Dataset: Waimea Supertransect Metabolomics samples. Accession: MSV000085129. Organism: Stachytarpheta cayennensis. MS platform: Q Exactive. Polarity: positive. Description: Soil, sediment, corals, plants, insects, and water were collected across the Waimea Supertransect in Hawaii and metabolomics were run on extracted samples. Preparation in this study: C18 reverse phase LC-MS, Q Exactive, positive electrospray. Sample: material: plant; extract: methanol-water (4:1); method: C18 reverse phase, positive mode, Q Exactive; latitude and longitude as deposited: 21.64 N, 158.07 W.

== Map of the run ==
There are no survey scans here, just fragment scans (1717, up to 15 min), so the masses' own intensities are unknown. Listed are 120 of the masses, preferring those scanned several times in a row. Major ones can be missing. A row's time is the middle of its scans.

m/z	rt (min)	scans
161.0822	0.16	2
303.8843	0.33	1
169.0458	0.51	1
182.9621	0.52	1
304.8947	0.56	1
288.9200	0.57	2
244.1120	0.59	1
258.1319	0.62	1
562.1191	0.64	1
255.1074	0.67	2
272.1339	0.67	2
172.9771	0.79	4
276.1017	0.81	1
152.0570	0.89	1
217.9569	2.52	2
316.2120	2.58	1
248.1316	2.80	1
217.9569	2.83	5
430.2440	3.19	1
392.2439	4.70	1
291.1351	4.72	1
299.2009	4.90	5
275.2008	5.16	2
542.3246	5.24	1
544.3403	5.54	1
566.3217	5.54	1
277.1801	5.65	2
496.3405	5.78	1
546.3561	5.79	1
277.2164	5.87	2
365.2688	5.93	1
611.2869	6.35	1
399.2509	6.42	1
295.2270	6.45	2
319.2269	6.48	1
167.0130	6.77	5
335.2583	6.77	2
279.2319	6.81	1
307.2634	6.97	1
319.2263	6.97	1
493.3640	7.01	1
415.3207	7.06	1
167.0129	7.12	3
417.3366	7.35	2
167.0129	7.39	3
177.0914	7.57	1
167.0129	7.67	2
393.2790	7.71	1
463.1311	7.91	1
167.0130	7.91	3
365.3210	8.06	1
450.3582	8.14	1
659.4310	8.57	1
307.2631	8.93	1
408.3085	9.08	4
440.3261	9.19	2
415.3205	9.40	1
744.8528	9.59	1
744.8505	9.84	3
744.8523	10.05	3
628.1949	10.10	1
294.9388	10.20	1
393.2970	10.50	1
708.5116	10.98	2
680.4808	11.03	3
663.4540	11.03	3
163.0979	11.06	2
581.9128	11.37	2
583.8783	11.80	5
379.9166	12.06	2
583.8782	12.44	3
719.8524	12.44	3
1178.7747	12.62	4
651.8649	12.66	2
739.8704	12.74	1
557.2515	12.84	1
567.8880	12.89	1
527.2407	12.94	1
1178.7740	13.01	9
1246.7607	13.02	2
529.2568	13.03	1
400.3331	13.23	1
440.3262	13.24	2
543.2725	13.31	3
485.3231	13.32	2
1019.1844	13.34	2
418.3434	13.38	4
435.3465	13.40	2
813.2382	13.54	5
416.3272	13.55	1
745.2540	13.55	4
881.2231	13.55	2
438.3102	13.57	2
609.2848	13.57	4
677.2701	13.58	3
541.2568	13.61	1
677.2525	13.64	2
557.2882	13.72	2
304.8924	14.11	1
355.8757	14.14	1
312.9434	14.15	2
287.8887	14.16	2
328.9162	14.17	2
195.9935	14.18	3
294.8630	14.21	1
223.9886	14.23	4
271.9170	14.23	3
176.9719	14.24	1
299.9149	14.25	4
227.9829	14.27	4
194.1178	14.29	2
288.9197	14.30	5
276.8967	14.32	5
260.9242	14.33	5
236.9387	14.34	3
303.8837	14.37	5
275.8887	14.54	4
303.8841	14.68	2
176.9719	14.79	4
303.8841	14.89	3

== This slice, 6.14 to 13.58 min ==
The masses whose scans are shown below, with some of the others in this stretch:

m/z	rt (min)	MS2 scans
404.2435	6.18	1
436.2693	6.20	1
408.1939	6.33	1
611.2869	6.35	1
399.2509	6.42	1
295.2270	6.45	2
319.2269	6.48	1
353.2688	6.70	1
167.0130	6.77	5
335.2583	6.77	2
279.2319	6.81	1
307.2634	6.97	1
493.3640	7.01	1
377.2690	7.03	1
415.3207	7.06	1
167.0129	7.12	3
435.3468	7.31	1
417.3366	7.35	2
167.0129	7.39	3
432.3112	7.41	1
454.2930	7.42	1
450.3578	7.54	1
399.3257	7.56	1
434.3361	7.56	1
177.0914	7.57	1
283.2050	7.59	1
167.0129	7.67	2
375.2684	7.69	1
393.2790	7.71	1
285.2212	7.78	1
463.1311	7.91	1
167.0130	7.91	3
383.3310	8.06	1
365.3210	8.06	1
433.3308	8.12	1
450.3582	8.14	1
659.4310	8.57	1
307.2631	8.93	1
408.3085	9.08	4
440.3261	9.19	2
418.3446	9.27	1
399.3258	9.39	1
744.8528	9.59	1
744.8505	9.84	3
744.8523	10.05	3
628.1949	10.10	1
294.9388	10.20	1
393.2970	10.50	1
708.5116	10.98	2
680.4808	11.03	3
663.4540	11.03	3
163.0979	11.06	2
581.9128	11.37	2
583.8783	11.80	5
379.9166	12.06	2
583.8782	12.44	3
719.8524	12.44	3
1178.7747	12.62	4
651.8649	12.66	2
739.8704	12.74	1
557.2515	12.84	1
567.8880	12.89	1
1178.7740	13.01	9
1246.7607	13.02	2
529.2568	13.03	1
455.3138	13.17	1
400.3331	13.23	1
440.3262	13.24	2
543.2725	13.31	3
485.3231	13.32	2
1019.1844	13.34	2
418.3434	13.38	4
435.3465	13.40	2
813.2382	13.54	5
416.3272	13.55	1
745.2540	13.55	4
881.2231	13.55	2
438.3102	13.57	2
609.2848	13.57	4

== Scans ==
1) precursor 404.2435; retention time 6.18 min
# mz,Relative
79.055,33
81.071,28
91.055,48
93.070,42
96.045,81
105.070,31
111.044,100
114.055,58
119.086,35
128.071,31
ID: Likely formula C23H33NO5 ([M+H]+, ion C23H34NO5+). Estimated probability 0.82.
Assigned peaks: 128.071 = C6H10NO2+; 119.086 = C9H11+; 114.055 = C5H8NO2+; 111.044 = C6H7O2+; 105.070 = C8H9+; 96.045 = C5H6NO+; 93.070 = C7H9+; 91.055 = C7H7+; 81.071 = C6H9+; 79.055 = C6H7+

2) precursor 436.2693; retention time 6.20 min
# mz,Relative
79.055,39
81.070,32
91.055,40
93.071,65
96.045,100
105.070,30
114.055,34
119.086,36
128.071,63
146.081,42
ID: The ion is C24H38NO6+. Estimated probability 0.98.
Assigned peaks: 146.081 = C6H12NO3+; 128.071 = C6H10NO2+; 119.086 = C9H11+; 114.055 = C5H8NO2+; 105.070 = C8H9+; 96.045 = C5H6NO+; 93.071 = C7H9+; 91.055 = C7H7+; 81.070 = C6H9+; 79.055 = C6H7+

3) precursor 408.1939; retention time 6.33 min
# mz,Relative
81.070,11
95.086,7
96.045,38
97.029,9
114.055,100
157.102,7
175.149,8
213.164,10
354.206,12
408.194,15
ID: Not annotated.

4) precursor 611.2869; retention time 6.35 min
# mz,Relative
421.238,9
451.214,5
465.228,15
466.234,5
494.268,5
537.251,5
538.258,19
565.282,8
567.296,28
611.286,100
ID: Likely formula C35H38N4O6 ([M+H]+, ion C35H39N4O6+). Estimated probability 0.97.
Candidates for C35H38N4O6 [M+H]+, with the chance of each: 6% CCC1=C(C)C2=NC1=CC1=NC(=C(CC(=O)OC)C3=NC(=CC4=NC(=C2)C(CC)=C4C)C(C)C3CCC(=O)O)C(C(=O)O)=C1C (in silico); 6% CCC1c2cc3[nH]c4c(c3C)C(=O)C(C(=O)O)c4c3nc(cc4[nH]c(cc(n2)C1C)c(C(C)=O)c4C)C(C)C3CCC(=O)OC; 88% something else
Assigned peaks: 611.286 = C35H39N4O6+ (precursor); 567.296 = C34H39N4O4+ loss of CO2; 565.282 = C34H37N4O4+ loss of CH2O2; 538.258 = C32H34N4O4+•; 537.251 = C32H33N4O4+ loss of C3H6O2; 466.234 = C26H32N3O5+ loss of C9H7NO; 465.228 = C28H33O6+ loss of C7H6N4; 421.238 = C27H33O4+ loss of C8H6N4O2

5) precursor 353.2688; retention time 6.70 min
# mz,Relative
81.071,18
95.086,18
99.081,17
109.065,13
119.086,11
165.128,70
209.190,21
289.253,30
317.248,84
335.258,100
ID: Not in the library, but it fragments like FA 18:2;O offset by +56.0262 = +C3H4O. (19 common, 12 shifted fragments) Ion C21H37O4+, neutral C21H36O4. The link is tentative.
Assigned peaks: 335.258 = C21H35O3+ loss of H2O; 317.248 = C21H33O2+ loss of 2 H2O; 289.253 = C20H33O+ loss of CH2O2 + H2O; 165.128 = C11H17O+ loss of C10H20O3; 119.086 = C9H11+; 99.081 = C6H11O+; 95.086 = C7H11+; 81.071 = C6H9+

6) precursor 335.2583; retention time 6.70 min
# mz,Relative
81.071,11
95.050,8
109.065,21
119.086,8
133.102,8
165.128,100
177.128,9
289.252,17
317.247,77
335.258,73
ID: The ion is C21H35O3+. Estimated probability 0.99.
Assigned peaks: 335.258 = C21H35O3+ (precursor); 317.247 = C21H33O2+ loss of H2O; 177.128 = C12H17O+ loss of C9H18O2; 165.128 = C11H17O+ loss of C10H18O2; 133.102 = C10H13+; 119.086 = C9H11+; 109.065 = C7H9O+; 95.050 = C6H7O+; 81.071 = C6H9+

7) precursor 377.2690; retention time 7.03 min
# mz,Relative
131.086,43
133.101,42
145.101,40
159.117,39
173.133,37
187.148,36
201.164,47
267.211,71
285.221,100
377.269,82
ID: The ion is C23H37O4+. Estimated probability 1.00.
Assigned peaks: 377.269 = C23H37O4+ (precursor); 285.221 = C20H29O+ loss of C3H8O3; 267.211 = C20H27+; 201.164 = C15H21+ loss of C8H16O4; 187.148 = C14H19+ loss of C9H18O4; 173.133 = C13H17+; 159.117 = C12H15+; 145.101 = C11H13+; 133.101 = C10H13+; 131.086 = C10H11+

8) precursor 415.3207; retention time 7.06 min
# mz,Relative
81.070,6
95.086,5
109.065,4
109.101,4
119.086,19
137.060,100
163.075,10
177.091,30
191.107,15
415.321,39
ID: The ion is C27H43O3+. Estimated probability 0.99. Likely class: Prenol lipids.
Assigned peaks: 415.321 = C27H43O3+ (precursor); 191.107 = C12H15O2+; 177.091 = C11H13O2+; 163.075 = C10H11O2+; 137.060 = C8H9O2+; 119.086 = C9H11+; 95.086 = C7H11+; 81.070 = C6H9+

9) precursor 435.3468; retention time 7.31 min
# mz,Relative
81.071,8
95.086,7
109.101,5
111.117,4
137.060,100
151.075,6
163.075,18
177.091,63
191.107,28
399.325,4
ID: Tentative composition C27H47O4+. Estimated probability 0.73.
Assigned peaks: 191.107 = C12H15O2+; 177.091 = C11H13O2+; 163.075 = C10H11O2+; 151.075 = C9H11O2+; 137.060 = C8H9O2+; 111.117 = C8H15+; 109.101 = C8H13+; 95.086 = C7H11+; 81.071 = C6H9+

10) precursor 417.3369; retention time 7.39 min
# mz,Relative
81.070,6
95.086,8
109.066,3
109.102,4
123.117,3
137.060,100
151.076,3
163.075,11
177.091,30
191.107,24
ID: The ion is C27H45O3+. Estimated probability 1.00.
Assigned peaks: 191.107 = C12H15O2+; 177.091 = C11H13O2+; 163.075 = C10H11O2+; 137.060 = C8H9O2+; 95.086 = C7H11+; 81.070 = C6H9+

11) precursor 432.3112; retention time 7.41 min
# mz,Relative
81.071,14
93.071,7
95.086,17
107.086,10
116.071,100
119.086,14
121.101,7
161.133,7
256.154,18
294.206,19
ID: The ion is C26H42NO4+. Estimated probability 0.99.
Assigned peaks: 294.206 = C17H28NO3+ loss of C9H14O; 256.154 = C13H22NO4+ loss of C13H20; 161.133 = C12H17+; 121.101 = C9H13+; 119.086 = C9H11+; 116.071 = C5H10NO2+; 107.086 = C8H11+; 95.086 = C7H11+; 93.071 = C7H9+; 81.071 = C6H9+

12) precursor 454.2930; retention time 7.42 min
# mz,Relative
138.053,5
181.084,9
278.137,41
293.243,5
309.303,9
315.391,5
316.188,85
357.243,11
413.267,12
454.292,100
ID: The ion is C26H41NNaO4+. This ion alone may not settle the call. Estimated probability 0.97.
Assigned peaks: 454.292 = C26H41NNaO4+ (precursor); 413.267 = C24H38NaO4+ loss of C2H3N; 357.243 = C23H33O3+ loss of C3H8NNaO; 316.188 = C17H27NNaO3+ loss of C9H14O; 278.137 = C13H21NNaO4+ loss of C13H20; 181.084 = C8H14NaO3+; 138.053 = C5H9NNaO2+

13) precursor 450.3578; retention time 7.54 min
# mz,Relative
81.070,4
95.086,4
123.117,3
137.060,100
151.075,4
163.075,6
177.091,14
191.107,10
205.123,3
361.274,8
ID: The ion is C27H48NO4+. Estimated probability 0.99.
Assigned peaks: 361.274 = C23H37O3+ loss of C4H11NO; 191.107 = C12H15O2+; 177.091 = C11H13O2+; 163.075 = C10H11O2+; 151.075 = C9H11O2+; 137.060 = C8H9O2+; 81.070 = C6H9+

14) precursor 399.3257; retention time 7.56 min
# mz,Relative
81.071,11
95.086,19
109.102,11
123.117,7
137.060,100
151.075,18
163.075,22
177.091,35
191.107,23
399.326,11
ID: The ion is C27H43O2+. Estimated probability 0.99. Likely class: Prenol lipids.
Assigned peaks: 399.326 = C27H43O2+ (precursor); 191.107 = C12H15O2+; 177.091 = C11H13O2+; 163.075 = C10H11O2+; 151.075 = C9H11O2+; 137.060 = C8H9O2+; 123.117 = C9H15+; 109.102 = C8H13+; 95.086 = C7H11+; 81.071 = C6H9+

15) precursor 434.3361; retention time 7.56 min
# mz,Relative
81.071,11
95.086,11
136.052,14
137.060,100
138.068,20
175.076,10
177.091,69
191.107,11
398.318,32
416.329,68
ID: Not annotated.

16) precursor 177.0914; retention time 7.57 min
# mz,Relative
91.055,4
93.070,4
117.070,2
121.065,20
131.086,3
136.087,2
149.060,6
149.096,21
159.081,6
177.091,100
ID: The ion is C11H13O2+. May be an in-source fragment. Estimated probability 0.99.
Assigned peaks: 177.091 = C11H13O2+ (precursor); 159.081 = C11H11O+ loss of H2O; 149.096 = C10H13O+ loss of CO; 149.060 = C9H9O2+ loss of C2H4; 131.086 = C10H11+ loss of CH2O2; 121.065 = C8H9O+ loss of C3H4O; 117.070 = C9H9+ loss of C2H4O2; 93.070 = C7H9+ loss of C4H4O2; 91.055 = C7H7+ loss of C4H6O2

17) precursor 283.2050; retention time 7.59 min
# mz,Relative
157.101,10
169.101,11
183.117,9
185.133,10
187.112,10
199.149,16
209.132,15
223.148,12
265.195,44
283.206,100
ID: The ion is C20H27O+. Estimated probability 1.00.
Assigned peaks: 283.206 = C20H27O+ (precursor); 265.195 = C20H25+ loss of H2O; 223.148 = C17H19+ loss of C3H8O; 209.132 = C16H17+ loss of C4H10O; 199.149 = C15H19+ loss of C5H8O; 187.112 = C13H15O+ loss of C7H12; 185.133 = C14H17+ loss of C6H10O; 183.117 = C14H15+ loss of C6H12O; 169.101 = C13H13+ loss of C7H14O; 157.101 = C12H13+ loss of C8H14O

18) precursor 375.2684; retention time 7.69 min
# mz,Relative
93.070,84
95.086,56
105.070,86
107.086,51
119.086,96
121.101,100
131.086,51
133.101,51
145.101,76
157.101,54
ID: Tentative composition C27H35O+. Estimated probability 0.74.
Assigned peaks: 157.101 = C12H13+; 145.101 = C11H13+; 133.101 = C10H13+; 131.086 = C10H11+; 121.101 = C9H13+; 119.086 = C9H11+; 107.086 = C8H11+; 105.070 = C8H9+; 95.086 = C7H11+; 93.070 = C7H9+

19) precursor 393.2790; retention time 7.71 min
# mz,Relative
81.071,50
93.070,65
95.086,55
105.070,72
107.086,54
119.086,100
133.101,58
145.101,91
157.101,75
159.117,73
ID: Likely formula C27H36O2 ([M+H]+, ion C27H37O2+). Estimated probability 0.75.
Candidates for C27H36O2 [M+H]+, with the chance of each: 37% 3-hydroxy-10'-apo-alpha-carotenal, CC(C=CC=O)=CC=CC=C(C)C=CC=C(C)C=CC1C(C)=CC(O)CC1(C)C; 63% something else
Assigned peaks: 159.117 = C12H15+; 157.101 = C12H13+; 145.101 = C11H13+; 133.101 = C10H13+; 119.086 = C9H11+; 107.086 = C8H11+; 105.070 = C8H9+; 95.086 = C7H11+; 93.070 = C7H9+; 81.071 = C6H9+

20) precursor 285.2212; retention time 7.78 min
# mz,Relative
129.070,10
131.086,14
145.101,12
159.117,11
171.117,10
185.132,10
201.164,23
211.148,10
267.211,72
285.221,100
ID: The ion is C20H29O+. Estimated probability 1.00.
Assigned peaks: 285.221 = C20H29O+ (precursor); 267.211 = C20H27+ loss of H2O; 211.148 = C16H19+ loss of C4H10O; 201.164 = C15H21+ loss of C5H8O; 185.132 = C14H17+ loss of C6H12O; 171.117 = C13H15+ loss of C7H14O; 159.117 = C12H15+ loss of C8H14O; 145.101 = C11H13+ loss of C9H16O; 131.086 = C10H11+ loss of C10H18O; 129.070 = C10H9+ loss of C10H20O

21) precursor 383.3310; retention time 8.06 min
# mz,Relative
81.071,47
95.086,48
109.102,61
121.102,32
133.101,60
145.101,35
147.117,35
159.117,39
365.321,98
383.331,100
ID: The ion is C27H43O+. Estimated probability 1.00. Likely class: Steroids and steroid derivatives.
Assigned peaks: 383.331 = C27H43O+ (precursor); 365.321 = C27H41+ loss of H2O; 159.117 = C12H15+; 147.117 = C11H15+; 145.101 = C11H13+; 133.101 = C10H13+; 121.102 = C9H13+; 109.102 = C8H13+; 95.086 = C7H11+; 81.071 = C6H9+

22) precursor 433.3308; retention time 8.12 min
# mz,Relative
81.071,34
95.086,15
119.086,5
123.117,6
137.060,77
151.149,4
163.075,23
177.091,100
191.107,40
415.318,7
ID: The ion is C27H45O4+. Estimated probability 1.00. Likely class: Prenol lipids.
Assigned peaks: 191.107 = C12H15O2+; 177.091 = C11H13O2+; 163.075 = C10H11O2+; 151.149 = C11H19+; 137.060 = C8H9O2+; 123.117 = C9H15+; 119.086 = C9H11+; 95.086 = C7H11+; 81.071 = C6H9+

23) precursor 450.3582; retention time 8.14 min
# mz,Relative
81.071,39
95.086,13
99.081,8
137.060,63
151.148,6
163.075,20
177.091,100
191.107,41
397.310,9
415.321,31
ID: The ion is C27H48NO4+. Estimated probability 0.99.
Assigned peaks: 415.321 = C27H43O3+ loss of H2O + NH3; 397.310 = C27H41O2+ loss of 2 H2O + NH3; 191.107 = C12H15O2+; 177.091 = C11H13O2+; 163.075 = C10H11O2+; 151.148 = C11H19+; 137.060 = C8H9O2+; 99.081 = C6H11O+; 95.086 = C7H11+; 81.071 = C6H9+

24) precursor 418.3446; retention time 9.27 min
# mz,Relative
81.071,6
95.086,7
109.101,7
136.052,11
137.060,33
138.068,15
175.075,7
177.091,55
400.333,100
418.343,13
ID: No annotation.

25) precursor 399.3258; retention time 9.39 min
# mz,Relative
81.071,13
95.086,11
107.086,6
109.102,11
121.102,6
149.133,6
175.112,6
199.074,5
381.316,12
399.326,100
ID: The ion is C27H43O2+. This scan alone may not settle the call. Estimated probability 0.98.
Candidates for C27H42O2 [M+H]+, with the chance of each: 10% CC(C)CCCC(C)C1CCC2C3=C(CCC21C)C1(C)CCC(O)CC1=CC3=O; 90% something else
Assigned peaks: 399.326 = C27H43O2+ (precursor); 381.316 = C27H41O+ loss of H2O; 175.112 = C12H15O+; 149.133 = C11H17+; 121.102 = C9H13+; 109.102 = C8H13+; 107.086 = C8H11+; 95.086 = C7H11+; 81.071 = C6H9+

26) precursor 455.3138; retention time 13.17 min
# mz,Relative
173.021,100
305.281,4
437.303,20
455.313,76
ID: Candidate ion formulas, none certain: C27H44NaO4+ 0.16.

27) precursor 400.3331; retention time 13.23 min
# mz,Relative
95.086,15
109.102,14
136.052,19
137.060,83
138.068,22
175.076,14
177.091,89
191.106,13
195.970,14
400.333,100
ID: No confident match or formula.

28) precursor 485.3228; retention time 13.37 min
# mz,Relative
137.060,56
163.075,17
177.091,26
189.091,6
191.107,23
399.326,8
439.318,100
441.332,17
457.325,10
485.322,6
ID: Mass differences fit CH2O2 to 439.318. Candidate ion formulas, none certain: C25H45N2O7+ 0.88. If right, neutral C25H44N2O7, [M+H]+. Assuming C25H45N2O7+: assigned ions: 441.332 C24H45N2O5+, 439.318 C24H43N2O5+, 191.107 C12H15O2+, 189.091 C12H13O2+, 177.091 C11H13O2+, 163.075 C10H11O2+, 137.060 C8H9O2+.

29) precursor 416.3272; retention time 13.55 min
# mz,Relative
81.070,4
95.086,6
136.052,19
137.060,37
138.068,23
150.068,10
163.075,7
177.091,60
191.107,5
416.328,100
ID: Candidate ion formulas, none certain: C25H42N3O2+ 0.60. If right, neutral C25H41N3O2, [M+H]+. Assuming C25H42N3O2+: assigned ions: 191.107 C12H15O2+, 177.091 C11H13O2+, 163.075 C10H11O2+, 137.060 C8H9O2+, 95.086 C7H11+, 81.070 C6H9+.

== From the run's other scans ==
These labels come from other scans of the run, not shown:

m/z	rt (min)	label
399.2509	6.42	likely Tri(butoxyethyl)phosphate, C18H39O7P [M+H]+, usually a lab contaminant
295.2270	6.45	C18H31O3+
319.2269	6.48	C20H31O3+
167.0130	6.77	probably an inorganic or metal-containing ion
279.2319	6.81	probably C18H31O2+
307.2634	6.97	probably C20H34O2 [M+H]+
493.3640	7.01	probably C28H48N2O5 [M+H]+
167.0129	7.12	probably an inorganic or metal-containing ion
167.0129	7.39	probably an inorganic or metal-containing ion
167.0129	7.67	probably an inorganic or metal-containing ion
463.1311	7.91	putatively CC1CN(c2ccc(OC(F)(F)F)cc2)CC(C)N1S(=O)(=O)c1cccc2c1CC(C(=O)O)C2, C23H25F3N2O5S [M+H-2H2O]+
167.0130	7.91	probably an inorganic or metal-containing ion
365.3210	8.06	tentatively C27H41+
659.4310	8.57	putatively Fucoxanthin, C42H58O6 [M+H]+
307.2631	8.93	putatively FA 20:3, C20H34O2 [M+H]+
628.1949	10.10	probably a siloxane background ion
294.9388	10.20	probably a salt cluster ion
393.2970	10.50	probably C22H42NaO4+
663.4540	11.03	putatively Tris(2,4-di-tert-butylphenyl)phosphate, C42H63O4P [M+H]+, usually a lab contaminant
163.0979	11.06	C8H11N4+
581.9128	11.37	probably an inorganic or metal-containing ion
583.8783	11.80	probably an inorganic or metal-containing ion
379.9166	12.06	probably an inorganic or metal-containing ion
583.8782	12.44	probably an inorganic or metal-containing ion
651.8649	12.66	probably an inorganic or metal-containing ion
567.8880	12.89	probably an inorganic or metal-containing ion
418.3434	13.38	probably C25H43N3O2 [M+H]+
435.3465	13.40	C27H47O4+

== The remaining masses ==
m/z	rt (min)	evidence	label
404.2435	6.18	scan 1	probably C23H33NO5 [M+H]+
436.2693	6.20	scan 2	C24H38NO6+
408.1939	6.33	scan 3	unassigned
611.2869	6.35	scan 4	probably C35H38N4O6 [M+H]+
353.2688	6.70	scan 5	C21H37O4+
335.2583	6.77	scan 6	C21H35O3+
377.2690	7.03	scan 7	C23H37O4+
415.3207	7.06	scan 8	C27H43O3+
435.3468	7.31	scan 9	tentatively C27H47O4+
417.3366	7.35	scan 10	C27H45O3+
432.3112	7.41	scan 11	C26H42NO4+
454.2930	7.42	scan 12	probably C26H41NNaO4+
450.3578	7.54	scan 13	C27H48NO4+
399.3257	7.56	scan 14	C27H43O2+
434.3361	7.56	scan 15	unassigned
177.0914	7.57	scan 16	C11H13O2+
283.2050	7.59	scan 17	C20H27O+
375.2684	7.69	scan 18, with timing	probably [M+H-H2O]+ of the molecule that gives 393.2790 (C27H36O2)
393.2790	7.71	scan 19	probably C27H36O2 [M+H]+
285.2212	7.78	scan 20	C20H29O+
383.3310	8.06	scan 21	C27H43O+
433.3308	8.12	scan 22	C27H45O4+
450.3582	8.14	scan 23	C27H48NO4+
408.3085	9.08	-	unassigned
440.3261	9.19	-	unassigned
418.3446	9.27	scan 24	unassigned
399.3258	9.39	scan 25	probably C27H43O2+
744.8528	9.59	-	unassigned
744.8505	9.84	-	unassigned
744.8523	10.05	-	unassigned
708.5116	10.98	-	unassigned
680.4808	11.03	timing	probably [M+NH4]+ of the molecule that gives 663.4540 (putatively Tris(2,4-di-tert-butylphenyl)phosphate), usually a lab contaminant
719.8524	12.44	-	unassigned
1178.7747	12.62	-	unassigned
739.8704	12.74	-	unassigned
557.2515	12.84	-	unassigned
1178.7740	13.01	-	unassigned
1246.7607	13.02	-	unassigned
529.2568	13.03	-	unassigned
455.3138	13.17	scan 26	unassigned
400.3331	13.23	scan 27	unassigned
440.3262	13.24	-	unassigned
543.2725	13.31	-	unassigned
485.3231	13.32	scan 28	unassigned
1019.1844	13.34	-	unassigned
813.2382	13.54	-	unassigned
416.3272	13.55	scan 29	unassigned
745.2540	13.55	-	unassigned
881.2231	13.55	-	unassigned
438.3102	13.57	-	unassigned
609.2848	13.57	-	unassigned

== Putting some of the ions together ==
- At 7.71 min, 2 masses probably come from one molecule, C27H36O2: 393.2790 [M+H]+ and 375.2684 [M+H-H2O]+.
- At 11.03 min, 2 masses probably come from one molecule, putatively Tris(2,4-di-tert-butylphenyl)phosphate (C42H63O4P), usually a lab contaminant: 663.4540 [M+H]+ and 680.4808 [M+NH4]+.